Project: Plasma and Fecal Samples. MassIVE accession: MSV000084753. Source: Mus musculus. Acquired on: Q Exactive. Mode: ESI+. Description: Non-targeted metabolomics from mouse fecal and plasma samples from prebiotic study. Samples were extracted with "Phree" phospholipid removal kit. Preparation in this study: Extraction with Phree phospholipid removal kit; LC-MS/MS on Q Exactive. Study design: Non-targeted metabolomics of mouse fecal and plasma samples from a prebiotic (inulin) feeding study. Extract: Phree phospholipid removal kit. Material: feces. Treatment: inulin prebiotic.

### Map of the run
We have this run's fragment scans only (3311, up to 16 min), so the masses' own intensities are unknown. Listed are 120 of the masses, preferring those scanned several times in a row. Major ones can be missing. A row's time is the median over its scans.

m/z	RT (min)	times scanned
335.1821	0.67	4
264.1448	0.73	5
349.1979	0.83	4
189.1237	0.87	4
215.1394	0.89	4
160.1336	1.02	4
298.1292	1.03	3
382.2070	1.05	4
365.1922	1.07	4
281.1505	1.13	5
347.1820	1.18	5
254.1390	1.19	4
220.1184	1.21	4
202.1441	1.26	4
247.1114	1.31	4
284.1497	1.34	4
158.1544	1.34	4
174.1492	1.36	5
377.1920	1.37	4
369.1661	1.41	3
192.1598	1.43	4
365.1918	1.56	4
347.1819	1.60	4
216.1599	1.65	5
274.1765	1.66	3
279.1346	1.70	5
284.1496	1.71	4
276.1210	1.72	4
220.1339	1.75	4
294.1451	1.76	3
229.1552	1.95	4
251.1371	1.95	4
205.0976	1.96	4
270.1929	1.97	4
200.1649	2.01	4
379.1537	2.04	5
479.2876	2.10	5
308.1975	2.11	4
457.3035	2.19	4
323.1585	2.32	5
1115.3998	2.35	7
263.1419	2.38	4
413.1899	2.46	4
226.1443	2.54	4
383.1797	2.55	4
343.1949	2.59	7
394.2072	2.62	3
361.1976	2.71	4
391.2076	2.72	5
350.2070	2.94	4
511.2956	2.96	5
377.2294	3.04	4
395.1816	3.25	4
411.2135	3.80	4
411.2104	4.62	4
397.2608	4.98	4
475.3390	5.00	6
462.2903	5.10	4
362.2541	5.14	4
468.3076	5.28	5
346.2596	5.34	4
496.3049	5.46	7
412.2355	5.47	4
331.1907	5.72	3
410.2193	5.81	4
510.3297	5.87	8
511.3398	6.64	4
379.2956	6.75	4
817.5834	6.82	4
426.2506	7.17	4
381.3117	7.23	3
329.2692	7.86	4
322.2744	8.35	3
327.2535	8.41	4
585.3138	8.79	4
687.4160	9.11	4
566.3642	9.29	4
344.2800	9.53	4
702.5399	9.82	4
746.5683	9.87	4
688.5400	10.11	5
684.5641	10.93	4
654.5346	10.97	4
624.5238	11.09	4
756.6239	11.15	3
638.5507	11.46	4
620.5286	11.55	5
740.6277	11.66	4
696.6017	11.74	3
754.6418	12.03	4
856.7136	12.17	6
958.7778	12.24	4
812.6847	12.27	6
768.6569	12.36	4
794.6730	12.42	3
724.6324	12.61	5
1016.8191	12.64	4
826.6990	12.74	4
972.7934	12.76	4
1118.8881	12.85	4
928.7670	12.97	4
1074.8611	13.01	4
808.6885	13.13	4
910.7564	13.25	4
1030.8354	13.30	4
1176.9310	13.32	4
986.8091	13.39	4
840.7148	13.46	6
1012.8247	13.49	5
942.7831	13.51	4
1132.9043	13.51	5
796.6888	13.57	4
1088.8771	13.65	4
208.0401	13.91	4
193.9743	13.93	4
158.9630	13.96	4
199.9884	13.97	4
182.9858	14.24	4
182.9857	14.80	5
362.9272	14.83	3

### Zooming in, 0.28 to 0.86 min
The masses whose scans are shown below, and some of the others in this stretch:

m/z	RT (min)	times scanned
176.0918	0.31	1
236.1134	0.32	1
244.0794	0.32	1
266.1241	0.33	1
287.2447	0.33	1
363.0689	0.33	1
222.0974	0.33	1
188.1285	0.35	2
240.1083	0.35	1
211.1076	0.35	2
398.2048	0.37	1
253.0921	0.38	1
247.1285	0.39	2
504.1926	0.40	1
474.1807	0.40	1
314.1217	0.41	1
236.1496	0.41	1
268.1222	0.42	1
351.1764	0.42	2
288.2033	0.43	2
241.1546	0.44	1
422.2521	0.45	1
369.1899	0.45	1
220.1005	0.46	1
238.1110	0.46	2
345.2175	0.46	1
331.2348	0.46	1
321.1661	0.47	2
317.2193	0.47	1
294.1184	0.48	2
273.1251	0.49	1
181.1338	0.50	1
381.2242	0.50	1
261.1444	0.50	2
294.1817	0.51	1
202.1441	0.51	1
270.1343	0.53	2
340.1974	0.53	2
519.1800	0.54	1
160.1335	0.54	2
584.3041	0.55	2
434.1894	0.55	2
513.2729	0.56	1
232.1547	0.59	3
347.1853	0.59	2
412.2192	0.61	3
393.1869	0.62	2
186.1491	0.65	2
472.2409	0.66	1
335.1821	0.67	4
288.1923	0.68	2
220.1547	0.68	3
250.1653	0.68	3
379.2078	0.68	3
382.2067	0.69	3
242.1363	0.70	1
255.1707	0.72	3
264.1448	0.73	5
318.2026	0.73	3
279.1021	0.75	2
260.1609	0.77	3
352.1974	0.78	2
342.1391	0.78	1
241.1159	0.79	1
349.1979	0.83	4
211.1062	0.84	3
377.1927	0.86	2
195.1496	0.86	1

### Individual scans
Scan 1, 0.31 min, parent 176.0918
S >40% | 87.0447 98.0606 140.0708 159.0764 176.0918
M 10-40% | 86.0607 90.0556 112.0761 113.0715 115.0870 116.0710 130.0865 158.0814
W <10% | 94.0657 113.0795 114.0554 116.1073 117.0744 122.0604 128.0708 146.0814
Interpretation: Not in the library, but it fragments like a known compound (O=C(O)CCCNCC(O)CO) offset by -2.0157 = -H2. Likely C7H13NO4, observed as [M+H]+. The scaffold is a hypothesis.
Peak formulas, by exact mass:
  86.0607 = C4H8NO+
  87.0447 = C4H7O2+
  90.0556 = C3H8NO2+
  94.0657 = C6H8N+
  98.0606 = C5H8NO+
  112.0761 = C6H10NO+
  114.0554 = C5H8NO2+
  116.0710 = C5H10NO2+
  122.0604 = C7H8NO+
  140.0708 = C7H10NO2+
  158.0814 = C7H12NO3+
  176.0918 = C7H14NO4+ (precursor)

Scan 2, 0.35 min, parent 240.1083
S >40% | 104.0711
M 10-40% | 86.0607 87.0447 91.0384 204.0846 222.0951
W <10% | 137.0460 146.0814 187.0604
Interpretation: The ion is C8H18NO7+. Another ion of the same compound would help confirm this.
Peak formulas, by exact mass:
  86.0607 = C4H8NO+
  87.0447 = C4H7O2+
  91.0384 = C3H7O3+
  104.0711 = C4H10NO2+
  146.0814 = C6H12NO3+
  187.0604 = C8H11O5+

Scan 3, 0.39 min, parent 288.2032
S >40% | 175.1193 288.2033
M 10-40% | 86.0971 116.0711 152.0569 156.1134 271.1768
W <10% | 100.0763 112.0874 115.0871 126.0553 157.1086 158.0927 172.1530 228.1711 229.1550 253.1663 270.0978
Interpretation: Level 3: C12H25N5O3 | [M+H]+ | isoleucylarginine or isomer | CCC(C)C(N)C(=O)NC(CCCN=C(N)N)C(=O)O.
Peak formulas, by exact mass:
  86.0971 = C5H12N+
  112.0874 = C5H10N3+
  115.0871 = C5H11N2O+
  116.0711 = C5H10NO2+
  126.0553 = C6H8NO2+
  156.1134 = C7H14N3O+
  157.1086 = C6H13N4O+
  158.0927 = C6H12N3O2+
  175.1193 = C6H15N4O2+
  228.1711 = C11H22N3O2+
  229.1550 = C11H21N2O3+
  253.1663 = C12H21N4O2+
  271.1768 = C12H23N4O3+
  288.2033 = C12H26N5O3+ (precursor)

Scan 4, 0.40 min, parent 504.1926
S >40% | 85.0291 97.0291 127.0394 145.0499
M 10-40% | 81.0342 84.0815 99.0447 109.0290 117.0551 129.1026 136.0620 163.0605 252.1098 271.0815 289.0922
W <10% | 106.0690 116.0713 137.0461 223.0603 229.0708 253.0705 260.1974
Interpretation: The ion is C18H34NO15+. Class: Organooxygen compounds.
Peak formulas, by exact mass:
  81.0342 = C5H5O+
  85.0291 = C4H5O2+
  97.0291 = C5H5O2+
  99.0447 = C5H7O2+
  109.0290 = C6H5O2+
  117.0551 = C5H9O3+
  127.0394 = C6H7O3+
  145.0499 = C6H9O4+
  163.0605 = C6H11O5+
  223.0603 = C11H11O5+
  229.0708 = C10H13O6+
  252.1098 = C9H18NO7+
  253.0705 = C12H13O6+
  271.0815 = C12H15O7+

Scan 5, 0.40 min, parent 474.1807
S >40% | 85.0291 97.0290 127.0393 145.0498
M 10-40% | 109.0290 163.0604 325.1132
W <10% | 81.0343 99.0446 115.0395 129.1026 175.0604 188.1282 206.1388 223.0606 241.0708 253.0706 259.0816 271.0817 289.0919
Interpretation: C17H32NO14+; most likely C17H28O14 as [M+NH4]+. No structure assigned.
Peak formulas, by exact mass:
  81.0343 = C5H5O+
  85.0291 = C4H5O2+
  97.0290 = C5H5O2+
  99.0446 = C5H7O2+
  109.0290 = C6H5O2+
  115.0395 = C5H7O3+
  127.0393 = C6H7O3+
  145.0498 = C6H9O4+
  163.0604 = C6H11O5+
  175.0604 = C7H11O5+
  188.1282 = C9H18NO3+
  206.1388 = C9H20NO4+
  223.0606 = C11H11O5+
  241.0708 = C11H13O6+
  253.0706 = C12H13O6+
  259.0816 = C11H15O7+
  325.1132 = C12H21O10+

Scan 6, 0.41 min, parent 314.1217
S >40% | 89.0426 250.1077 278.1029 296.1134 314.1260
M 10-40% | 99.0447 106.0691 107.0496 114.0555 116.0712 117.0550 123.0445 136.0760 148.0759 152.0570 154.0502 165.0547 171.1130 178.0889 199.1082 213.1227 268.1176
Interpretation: C14H20NO7+; most likely C14H19NO7 as [M+H]+. No structure assigned. Class: Carboxylic acids and derivatives.
Peak formulas, by exact mass:
  99.0447 = C5H7O2+
  107.0496 = C7H7O+
  114.0555 = C5H8NO2+
  116.0712 = C5H10NO2+
  117.0550 = C5H9O3+
  123.0445 = C7H7O2+
  136.0760 = C8H10NO+
  148.0759 = C9H10NO+
  154.0502 = C7H8NO3+
  165.0547 = C9H9O3+
  250.1077 = C13H16NO4+
  268.1176 = C13H18NO5+
  278.1029 = C14H16NO5+
  296.1134 = C14H18NO6+
  314.1260 = C14H20NO7+ (precursor)
Candidates for C14H19NO7 [M+H]+, with the chance of each:
  O=C(O)C(Cc1ccc(O)cc1)NCC1(O)OCC(O)C1O (in silico) (13%)
  O=C(O)C(Cc1ccc(O)cc1)NCC(=O)C(O)C(O)CO (in silico) (6%)
  not listed (81%)

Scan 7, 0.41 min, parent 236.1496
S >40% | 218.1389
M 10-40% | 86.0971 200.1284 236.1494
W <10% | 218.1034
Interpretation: C10H22NO5+; most likely C10H21NO5 as [M+H]+. No structure assigned.
Peak formulas, by exact mass:
  86.0971 = C5H12N+
  200.1284 = C10H18NO3+
  218.1389 = C10H20NO4+
  236.1494 = C10H22NO5+ (precursor)

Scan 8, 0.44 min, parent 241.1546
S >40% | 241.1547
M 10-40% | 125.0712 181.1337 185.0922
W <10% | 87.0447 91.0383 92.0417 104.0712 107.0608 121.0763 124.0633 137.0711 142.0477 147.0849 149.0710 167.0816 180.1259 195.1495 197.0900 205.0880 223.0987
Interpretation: The ion is C12H21N2O3+.
Peak formulas, by exact mass:
  87.0447 = C4H7O2+
  91.0383 = C3H7O3+
  104.0712 = C4H10NO2+
  107.0608 = C6H7N2+
  121.0763 = C7H9N2+
  125.0712 = C6H9N2O+
  137.0711 = C7H9N2O+
  167.0816 = C8H11N2O2+
  181.1337 = C10H17N2O+
  185.0922 = C8H13N2O3+
  195.1495 = C11H19N2O+
  241.1547 = C12H21N2O3+ (precursor)

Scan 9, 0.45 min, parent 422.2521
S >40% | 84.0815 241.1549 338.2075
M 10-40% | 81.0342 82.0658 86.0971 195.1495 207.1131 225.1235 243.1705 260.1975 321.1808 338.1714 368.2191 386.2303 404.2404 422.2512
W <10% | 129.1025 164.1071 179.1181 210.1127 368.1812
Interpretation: C18H36N3O8+; most likely C18H35N3O8 as [M+H]+. No structure assigned. A better scan would help confirm this.
Peak formulas, by exact mass:
  81.0342 = C5H5O+
  82.0658 = C5H8N+
  84.0815 = C5H10N+
  86.0971 = C5H12N+
  129.1025 = C6H13N2O+
  164.1071 = C10H14NO+
  179.1181 = C10H15N2O+
  195.1495 = C11H19N2O+
  207.1131 = C11H15N2O2+
  210.1127 = C11H16NO3+
  225.1235 = C11H17N2O3+
  241.1549 = C12H21N2O3+
  243.1705 = C12H23N2O3+
  260.1975 = C12H26N3O3+
  321.1808 = C17H25N2O4+
  338.1714 = C16H24N3O5+
  338.2075 = C17H28N3O4+
  368.2191 = C18H30N3O5+
  386.2303 = C18H32N3O6+
  404.2404 = C18H34N3O7+
  422.2512 = C18H36N3O8+ (precursor)

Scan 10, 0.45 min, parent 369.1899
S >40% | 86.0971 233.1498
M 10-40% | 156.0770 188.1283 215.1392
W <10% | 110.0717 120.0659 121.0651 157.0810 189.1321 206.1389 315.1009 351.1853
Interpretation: Ranked ion formulas (unconfirmed): C13H30N4O6P+, score 0.14. Low-mass fragments fit 156.0770 C6H10N3O2+, 120.0659 C4H10NO3+, 86.0971 C5H12N+. Commonly read as 86.0971 (leucine or isoleucine immonium), though other structures fit.

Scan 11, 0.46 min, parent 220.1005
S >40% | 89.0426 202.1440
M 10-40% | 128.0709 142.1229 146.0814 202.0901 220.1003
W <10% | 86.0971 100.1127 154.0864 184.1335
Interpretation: C9H18NO3S+; most likely C9H17NO3S as [M+H]+. No structure assigned.
Peak formulas, by exact mass:
  86.0971 = C5H12N+
  89.0426 = C4H9S+
  100.1127 = C6H14N+
  128.0709 = C6H10NO2+
  142.1229 = C8H16NO+
  146.0814 = C6H12NO3+
  154.0864 = C8H12NO2+
  202.0901 = C9H16NO2S+
  220.1003 = C9H18NO3S+ (precursor)
Candidates for C9H17NO3S [M+H]+, with the chance of each:
  5-(3-methylsulfanylpropylamino)-5-oxopentanoic acid, CSCCCNC(=O)CCCC(=O)O (41%)
  not listed (59%)

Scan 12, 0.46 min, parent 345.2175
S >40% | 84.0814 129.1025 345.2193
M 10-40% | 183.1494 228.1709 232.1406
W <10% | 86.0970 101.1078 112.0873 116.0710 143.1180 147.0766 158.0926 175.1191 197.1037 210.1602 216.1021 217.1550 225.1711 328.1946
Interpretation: Tentatively oxyphencyclimine, CN1CCCN=C1COC(=O)C(O)(c1ccccc1)C1CCCCC1 or a related isomer (C20H28N2O3, [M+H]+).
Peak formulas, by exact mass:
  84.0814 = C5H10N+
  86.0970 = C5H12N+
  101.1078 = C5H13N2+
  116.0710 = C5H10NO2+
  129.1025 = C6H13N2O+
  143.1180 = C7H15N2O+
  147.0766 = C5H11N2O3+
  183.1494 = C10H19N2O+
  216.1021 = C13H14NO2+
  217.1550 = C10H21N2O3+
  345.2193 = C20H29N2O3+ (precursor)
Candidates for C20H28N2O3 [M+H]+, with the chance of each:
  oxyphencyclimine, CN1CCCN=C1COC(=O)C(O)(c1ccccc1)C1CCCCC1 (28%)
  not listed (72%)

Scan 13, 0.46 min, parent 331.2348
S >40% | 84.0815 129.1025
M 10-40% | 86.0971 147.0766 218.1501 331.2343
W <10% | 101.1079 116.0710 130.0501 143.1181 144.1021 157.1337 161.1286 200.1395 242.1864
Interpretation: Tentatively Lys-Ala-Leu, CC(C)CC(NC(=O)C(C)NC(=O)C(N)CCCCN)C(=O)O or a related isomer (C15H30N4O4, [M+H]+).
Peak formulas, by exact mass:
  84.0815 = C5H10N+
  86.0971 = C5H12N+
  101.1079 = C5H13N2+
  116.0710 = C5H10NO2+
  129.1025 = C6H13N2O+
  130.0501 = C5H8NO3+
  143.1181 = C7H15N2O+
  144.1021 = C7H14NO2+
  147.0766 = C5H11N2O3+
  157.1337 = C8H17N2O+
  161.1286 = C7H17N2O2+
  200.1395 = C9H18N3O2+
  218.1501 = C9H20N3O3+
  242.1864 = C12H24N3O2+
  331.2343 = C15H31N4O4+ (precursor)

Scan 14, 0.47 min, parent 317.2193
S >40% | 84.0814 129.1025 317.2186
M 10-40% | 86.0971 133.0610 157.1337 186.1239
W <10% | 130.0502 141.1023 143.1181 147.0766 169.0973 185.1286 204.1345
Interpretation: C14H29N4O4+; most likely C14H28N4O4 as [M+H]+. No structure assigned.
Peak formulas, by exact mass:
  84.0814 = C5H10N+
  86.0971 = C5H12N+
  129.1025 = C6H13N2O+
  130.0502 = C5H8NO3+
  133.0610 = C4H9N2O3+
  141.1023 = C7H13N2O+
  143.1181 = C7H15N2O+
  147.0766 = C5H11N2O3+
  157.1337 = C8H17N2O+
  169.0973 = C8H13N2O2+
  185.1286 = C9H17N2O2+
  186.1239 = C8H16N3O2+
  204.1345 = C8H18N3O3+
  317.2186 = C14H29N4O4+ (precursor)
Candidates for C14H28N4O4 [M+H]+, with the chance of each:
  Lys-Gly-Ile, CCC(C)C(NC(=O)CNC(=O)C(N)CCCCN)C(=O)O (8%)
  Lys-Gly-Leu, CC(C)CC(NC(=O)CNC(=O)C(N)CCCCN)C(=O)O (6%)
  not listed (86%)

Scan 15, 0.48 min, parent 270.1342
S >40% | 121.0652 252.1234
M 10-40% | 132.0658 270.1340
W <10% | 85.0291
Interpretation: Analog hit: 3-hydroxypentanoyl tyramine | CCC(O)CC(=O)NCCc1ccc(O)cc1 | [M+H]+ | delta +31.9898 | +O2. So [M+H]+ of C13H19NO5. Suggests two more oxygens. The link is tentative.
Peak formulas, by exact mass:
  121.0652 = C8H9O+
  132.0658 = C5H10NO3+
  252.1234 = C13H18NO4+
  270.1340 = C13H20NO5+ (precursor)

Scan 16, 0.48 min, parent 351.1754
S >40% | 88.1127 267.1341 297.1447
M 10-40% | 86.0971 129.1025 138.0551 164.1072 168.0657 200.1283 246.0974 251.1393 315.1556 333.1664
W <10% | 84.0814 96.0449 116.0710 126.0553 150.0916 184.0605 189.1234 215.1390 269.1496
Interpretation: Tentative composition C14H27N2O8+. A better scan would help confirm this.
Peak formulas, by exact mass:
  84.0814 = C5H10N+
  86.0971 = C5H12N+
  88.1127 = C5H14N+
  96.0449 = C5H6NO+
  116.0710 = C5H10NO2+
  126.0553 = C6H8NO2+
  129.1025 = C6H13N2O+
  138.0551 = C7H8NO2+
  150.0916 = C9H12NO+
  164.1072 = C10H14NO+
  168.0657 = C8H10NO3+
  184.0605 = C8H10NO4+
  189.1234 = C8H17N2O3+
  200.1283 = C10H18NO3+
  215.1390 = C10H19N2O3+
  246.0974 = C10H16NO6+
  251.1393 = C13H19N2O3+
  267.1341 = C13H19N2O4+
  269.1496 = C13H21N2O4+
  297.1447 = C14H21N2O5+
  315.1556 = C14H23N2O6+
  333.1664 = C14H25N2O7+

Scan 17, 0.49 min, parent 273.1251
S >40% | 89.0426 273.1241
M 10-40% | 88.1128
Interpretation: Tentative composition C15H17N2O3+. Possibly formed in the source. Much of the strong signal is not assigned to this ion.

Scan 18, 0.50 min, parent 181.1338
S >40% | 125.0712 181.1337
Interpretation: C10H17N2O+; most likely C10H16N2O as [M+H]+. No structure assigned.
Peak formulas, by exact mass:
  125.0712 = C6H9N2O+
  181.1337 = C10H17N2O+ (precursor)

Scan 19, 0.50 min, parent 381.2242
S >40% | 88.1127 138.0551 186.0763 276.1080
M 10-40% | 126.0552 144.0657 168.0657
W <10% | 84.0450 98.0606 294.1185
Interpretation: Tentative composition C15H30N6NaO4+. Another ion of the same compound would help confirm this.
Peak formulas, by exact mass:
  84.0450 = C4H6NO+
  88.1127 = C5H14N+
  98.0606 = C5H8NO+
  126.0552 = C6H8NO2+
  138.0551 = C7H8NO2+
  144.0657 = C6H10NO3+
  168.0657 = C8H10NO3+
  294.1185 = C10H17N5NaO4+

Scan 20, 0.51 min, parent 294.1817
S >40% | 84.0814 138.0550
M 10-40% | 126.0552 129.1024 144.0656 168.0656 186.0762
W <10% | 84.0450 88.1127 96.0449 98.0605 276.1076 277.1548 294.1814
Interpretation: The ion is C15H24N3O3+. Class: Carboxylic acids and derivatives.
Peak formulas, by exact mass:
  84.0450 = C4H6NO+
  84.0814 = C5H10N+
  88.1127 = C5H14N+
  96.0449 = C5H6NO+
  98.0605 = C5H8NO+
  126.0552 = C6H8NO2+
  129.1024 = C6H13N2O+
  138.0550 = C7H8NO2+
  144.0656 = C6H10NO3+
  168.0656 = C8H10NO3+
  277.1548 = C15H21N2O3+
  294.1814 = C15H24N3O3+ (precursor)

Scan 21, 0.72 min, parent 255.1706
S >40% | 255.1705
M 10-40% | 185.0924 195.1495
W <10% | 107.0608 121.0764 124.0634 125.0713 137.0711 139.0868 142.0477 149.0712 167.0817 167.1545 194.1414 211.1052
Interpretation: The ion is C13H23N2O3+.
Peak formulas, by exact mass:
  107.0608 = C6H7N2+
  121.0764 = C7H9N2+
  125.0713 = C6H9N2O+
  137.0711 = C7H9N2O+
  139.0868 = C7H11N2O+
  167.0817 = C8H11N2O2+
  167.1545 = C10H19N2+
  185.0924 = C8H13N2O3+
  195.1495 = C11H19N2O+
  255.1705 = C13H23N2O3+ (precursor)

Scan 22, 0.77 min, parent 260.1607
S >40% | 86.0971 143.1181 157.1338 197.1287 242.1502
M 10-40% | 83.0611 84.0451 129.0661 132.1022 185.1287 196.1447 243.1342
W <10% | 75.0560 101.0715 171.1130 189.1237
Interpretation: C11H22N3O4+; most likely C11H21N3O4 as [M+H]+. No structure assigned. Class: Carboxylic acids and derivatives.
Peak formulas, by exact mass:
  75.0560 = C2H7N2O+
  83.0611 = C4H7N2+
  84.0451 = C4H6NO+
  86.0971 = C5H12N+
  101.0715 = C4H9N2O+
  129.0661 = C5H9N2O2+
  132.1022 = C6H14NO2+
  143.1181 = C7H15N2O+
  157.1338 = C8H17N2O+
  171.1130 = C8H15N2O2+
  185.1287 = C9H17N2O2+
  189.1237 = C8H17N2O3+
  196.1447 = C10H18N3O+
  197.1287 = C10H17N2O2+
  242.1502 = C11H20N3O3+
  243.1342 = C11H19N2O4+
Candidates for C11H21N3O4 [M+H]+, with the chance of each:
  Gln-Ile, CCC(C)C(NC(=O)C(N)CCC(N)=O)C(=O)O (10%)
  Gln-Leu, CC(C)CC(NC(=O)C(N)CCC(N)=O)C(=O)O (6%)
  not listed (84%)

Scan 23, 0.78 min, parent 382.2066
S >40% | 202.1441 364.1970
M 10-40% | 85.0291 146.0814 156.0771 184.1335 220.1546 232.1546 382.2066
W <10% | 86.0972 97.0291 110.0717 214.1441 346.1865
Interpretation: C16H32NO9+; most likely C16H31NO9 as [M+H]+. No structure assigned. Class: Organooxygen compounds.
Peak formulas, by exact mass:
  85.0291 = C4H5O2+
  86.0972 = C5H12N+
  97.0291 = C5H5O2+
  146.0814 = C6H12NO3+
  184.1335 = C10H18NO2+
  202.1441 = C10H20NO3+
  214.1441 = C11H20NO3+
  220.1546 = C10H22NO4+
  232.1546 = C11H22NO4+
  346.1865 = C16H28NO7+
  364.1970 = C16H30NO8+
  382.2066 = C16H32NO9+ (precursor)

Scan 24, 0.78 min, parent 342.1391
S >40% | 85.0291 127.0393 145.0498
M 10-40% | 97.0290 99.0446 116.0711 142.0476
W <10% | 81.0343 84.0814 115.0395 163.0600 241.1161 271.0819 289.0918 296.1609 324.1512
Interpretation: C12H24NO10+; most likely C12H20O10 as [M+NH4]+. No structure assigned.
Peak formulas, by exact mass:
  81.0343 = C5H5O+
  85.0291 = C4H5O2+
  97.0290 = C5H5O2+
  99.0446 = C5H7O2+
  115.0395 = C5H7O3+
  127.0393 = C6H7O3+
  145.0498 = C6H9O4+
  163.0600 = C6H11O5+
  271.0819 = C12H15O7+
  289.0918 = C12H17O8+
Candidates for C12H20O10 [M+NH4]+, with the chance of each:
  bis-fructose 2',1:2,1'-dianhydride, OCC1OC2(COC3(CO2)OC(CO)C(O)C3O)C(O)C1O (11%)
  OCC1OC(O)C(O)C(O)C1OC1OC2COC(C2O)C1O (10%)
  OCC1OC2OCC3(OCC(O)C(O)C3O)OC2C(O)C1O (10%)
  OCC1OC2OC3C(OC(CO)C(O)C3O)OC2C(O)C1O (10%)
  OCC1OC2OCC3(OC(CO)C(O)C3O)OC2C(O)C1O (9%)
  not listed (50%)

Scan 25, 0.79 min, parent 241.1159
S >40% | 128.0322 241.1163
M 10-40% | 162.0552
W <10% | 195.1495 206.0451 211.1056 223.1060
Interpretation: C9H18N2NaO4+; most likely C9H18N2O4 as [M+Na]+. No structure assigned. Class: Carboxylic acids and derivatives.
Peak formulas, by exact mass:
  128.0322 = C3H7NNaO3+
  211.1056 = C8H16N2NaO3+
  223.1060 = C9H16N2NaO3+
  241.1163 = C9H18N2NaO4+ (precursor)

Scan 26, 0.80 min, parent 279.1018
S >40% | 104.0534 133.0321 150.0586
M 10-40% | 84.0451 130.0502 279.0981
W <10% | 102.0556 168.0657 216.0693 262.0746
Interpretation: gamma-Glutamylmethionine, C10H18N2O5S, [M+H]+, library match (level 2). SMILES CSCCC(NC(=O)CCC(N)C(=O)O)C(=O)O.
Peak formulas, by exact mass:
  84.0451 = C4H6NO+
  102.0556 = C4H8NO2+ (*CCC(N)C(=O)O)
  104.0534 = C4H10NS+
  130.0502 = C5H8NO3+ (*C(=O)CCC(N)C(=O)O)
  133.0321 = C5H9O2S+ (*C(CCSC)C(=O)O)
  150.0586 = C5H12NO2S+ (*NC(CCSC)C(=O)O)
  168.0657 = C8H10NO3+
  216.0693 = C9H14NO3S+
  262.0746 = C10H16NO5S+

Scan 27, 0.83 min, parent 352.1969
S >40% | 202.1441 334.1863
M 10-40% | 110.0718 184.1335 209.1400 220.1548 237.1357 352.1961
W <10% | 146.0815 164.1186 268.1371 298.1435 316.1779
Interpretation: C15H30NO8+; most likely C15H29NO8 as [M+H]+. No structure assigned.
Peak formulas, by exact mass:
  146.0815 = C6H12NO3+
  184.1335 = C10H18NO2+
  202.1441 = C10H20NO3+
  209.1400 = C9H21O5+
  220.1548 = C10H22NO4+
  237.1357 = C13H19NO3+•
  316.1779 = C15H26NO6+
  334.1863 = C15H28NO7+
  352.1961 = C15H30NO8+ (precursor)

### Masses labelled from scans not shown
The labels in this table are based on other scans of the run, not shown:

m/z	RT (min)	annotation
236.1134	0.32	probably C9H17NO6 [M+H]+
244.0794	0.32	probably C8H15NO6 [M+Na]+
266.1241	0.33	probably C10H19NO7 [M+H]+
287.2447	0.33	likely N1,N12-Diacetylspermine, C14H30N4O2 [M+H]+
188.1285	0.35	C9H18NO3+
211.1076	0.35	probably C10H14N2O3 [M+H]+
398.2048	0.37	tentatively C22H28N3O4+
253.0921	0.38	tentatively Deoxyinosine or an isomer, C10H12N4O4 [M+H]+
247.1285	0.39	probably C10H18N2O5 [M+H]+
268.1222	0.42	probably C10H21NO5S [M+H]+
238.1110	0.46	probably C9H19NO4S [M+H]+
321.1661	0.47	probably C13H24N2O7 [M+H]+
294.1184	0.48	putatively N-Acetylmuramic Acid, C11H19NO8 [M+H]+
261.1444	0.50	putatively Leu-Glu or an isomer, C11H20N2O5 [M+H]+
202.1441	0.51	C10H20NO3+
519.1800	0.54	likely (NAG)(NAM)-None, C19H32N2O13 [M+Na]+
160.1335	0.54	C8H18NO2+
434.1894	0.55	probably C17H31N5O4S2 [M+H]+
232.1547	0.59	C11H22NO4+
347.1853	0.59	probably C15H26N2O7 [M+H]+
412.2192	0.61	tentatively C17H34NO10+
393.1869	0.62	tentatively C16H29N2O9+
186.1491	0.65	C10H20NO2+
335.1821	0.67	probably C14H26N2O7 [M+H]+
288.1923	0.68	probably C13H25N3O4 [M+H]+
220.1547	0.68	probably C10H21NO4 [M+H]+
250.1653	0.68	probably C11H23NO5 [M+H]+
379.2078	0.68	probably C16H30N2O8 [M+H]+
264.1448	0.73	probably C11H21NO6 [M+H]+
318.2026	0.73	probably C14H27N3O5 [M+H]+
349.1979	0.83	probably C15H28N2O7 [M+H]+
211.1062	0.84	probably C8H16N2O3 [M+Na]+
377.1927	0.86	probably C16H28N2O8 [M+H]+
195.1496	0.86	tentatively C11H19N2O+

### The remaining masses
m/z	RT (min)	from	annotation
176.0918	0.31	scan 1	probably C7H13NO4 [M+H]+
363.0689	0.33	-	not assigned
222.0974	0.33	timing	probably [M+H]+ of the molecule that gives 244.0794 (C8H15NO6)
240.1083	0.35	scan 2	probably C8H18NO7+
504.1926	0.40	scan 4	C18H34NO15+
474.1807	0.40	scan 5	probably C17H28O14 [M+NH4]+
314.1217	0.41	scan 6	probably C14H19NO7 [M+H]+
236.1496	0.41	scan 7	probably C10H21NO5 [M+H]+
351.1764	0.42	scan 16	tentatively C14H27N2O8+
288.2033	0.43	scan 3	tentatively isoleucylarginine or an isomer, C12H25N5O3 [M+H]+
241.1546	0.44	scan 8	C12H21N2O3+
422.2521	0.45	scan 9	probably C18H35N3O8 [M+H]+
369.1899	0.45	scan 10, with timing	probably [M+K]+ of the molecule that gives 331.2348 (tentatively Lys-Ala-Leu or an isomer)
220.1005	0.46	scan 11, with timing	probably [M+H-H2O]+ of the molecule that gives 238.1110 (C9H19NO4S)
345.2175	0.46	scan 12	tentatively oxyphencyclimine or an isomer, C20H28N2O3 [M+H]+
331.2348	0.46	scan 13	tentatively Lys-Ala-Leu or an isomer, C15H30N4O4 [M+H]+
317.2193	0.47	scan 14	probably C14H28N4O4 [M+H]+
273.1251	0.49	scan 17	tentatively C15H17N2O3+ (the spectrum may be mixed)
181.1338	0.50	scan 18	probably C10H16N2O [M+H]+
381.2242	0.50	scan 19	tentatively C15H30N6NaO4+
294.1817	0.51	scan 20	C15H24N3O3+
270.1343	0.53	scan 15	probably C13H19NO5 [M+H]+
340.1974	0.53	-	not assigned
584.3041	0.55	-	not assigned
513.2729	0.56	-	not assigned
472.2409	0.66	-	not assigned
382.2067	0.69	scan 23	probably C16H31NO9 [M+H]+
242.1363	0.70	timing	probably [M+Na]+ of the molecule that gives 220.1547 (C10H21NO4)
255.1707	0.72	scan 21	C13H23N2O3+
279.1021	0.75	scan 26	putatively gamma-Glutamylmethionine, C10H18N2O5S [M+H]+
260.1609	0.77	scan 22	probably C11H21N3O4 [M+H]+
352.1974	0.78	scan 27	probably C15H29NO8 [M+H]+
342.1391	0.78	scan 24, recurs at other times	probably C12H20O10 [M+NH4]+ (perhaps background, or a peak's tail)
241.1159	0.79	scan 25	probably C9H18N2O4 [M+Na]+

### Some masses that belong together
- At 0.32 min, 2 masses probably come from one molecule, C8H15NO6: 244.0794 [M+Na]+ and 222.0974 [M+H]+.
- At 0.46 min, 2 masses probably come from one molecule, C9H19NO4S: 238.1110 [M+H]+ and 220.1005 [M+H-H2O]+.
- At 0.46 min, 2 masses probably come from one molecule, tentatively Lys-Ala-Leu or an isomer (C15H30N4O4): 331.2348 [M+H]+ and 369.1899 [M+K]+.
- At 0.68 min, 2 masses probably come from one molecule, C10H21NO4: 220.1547 [M+H]+ and 242.1363 [M+Na]+.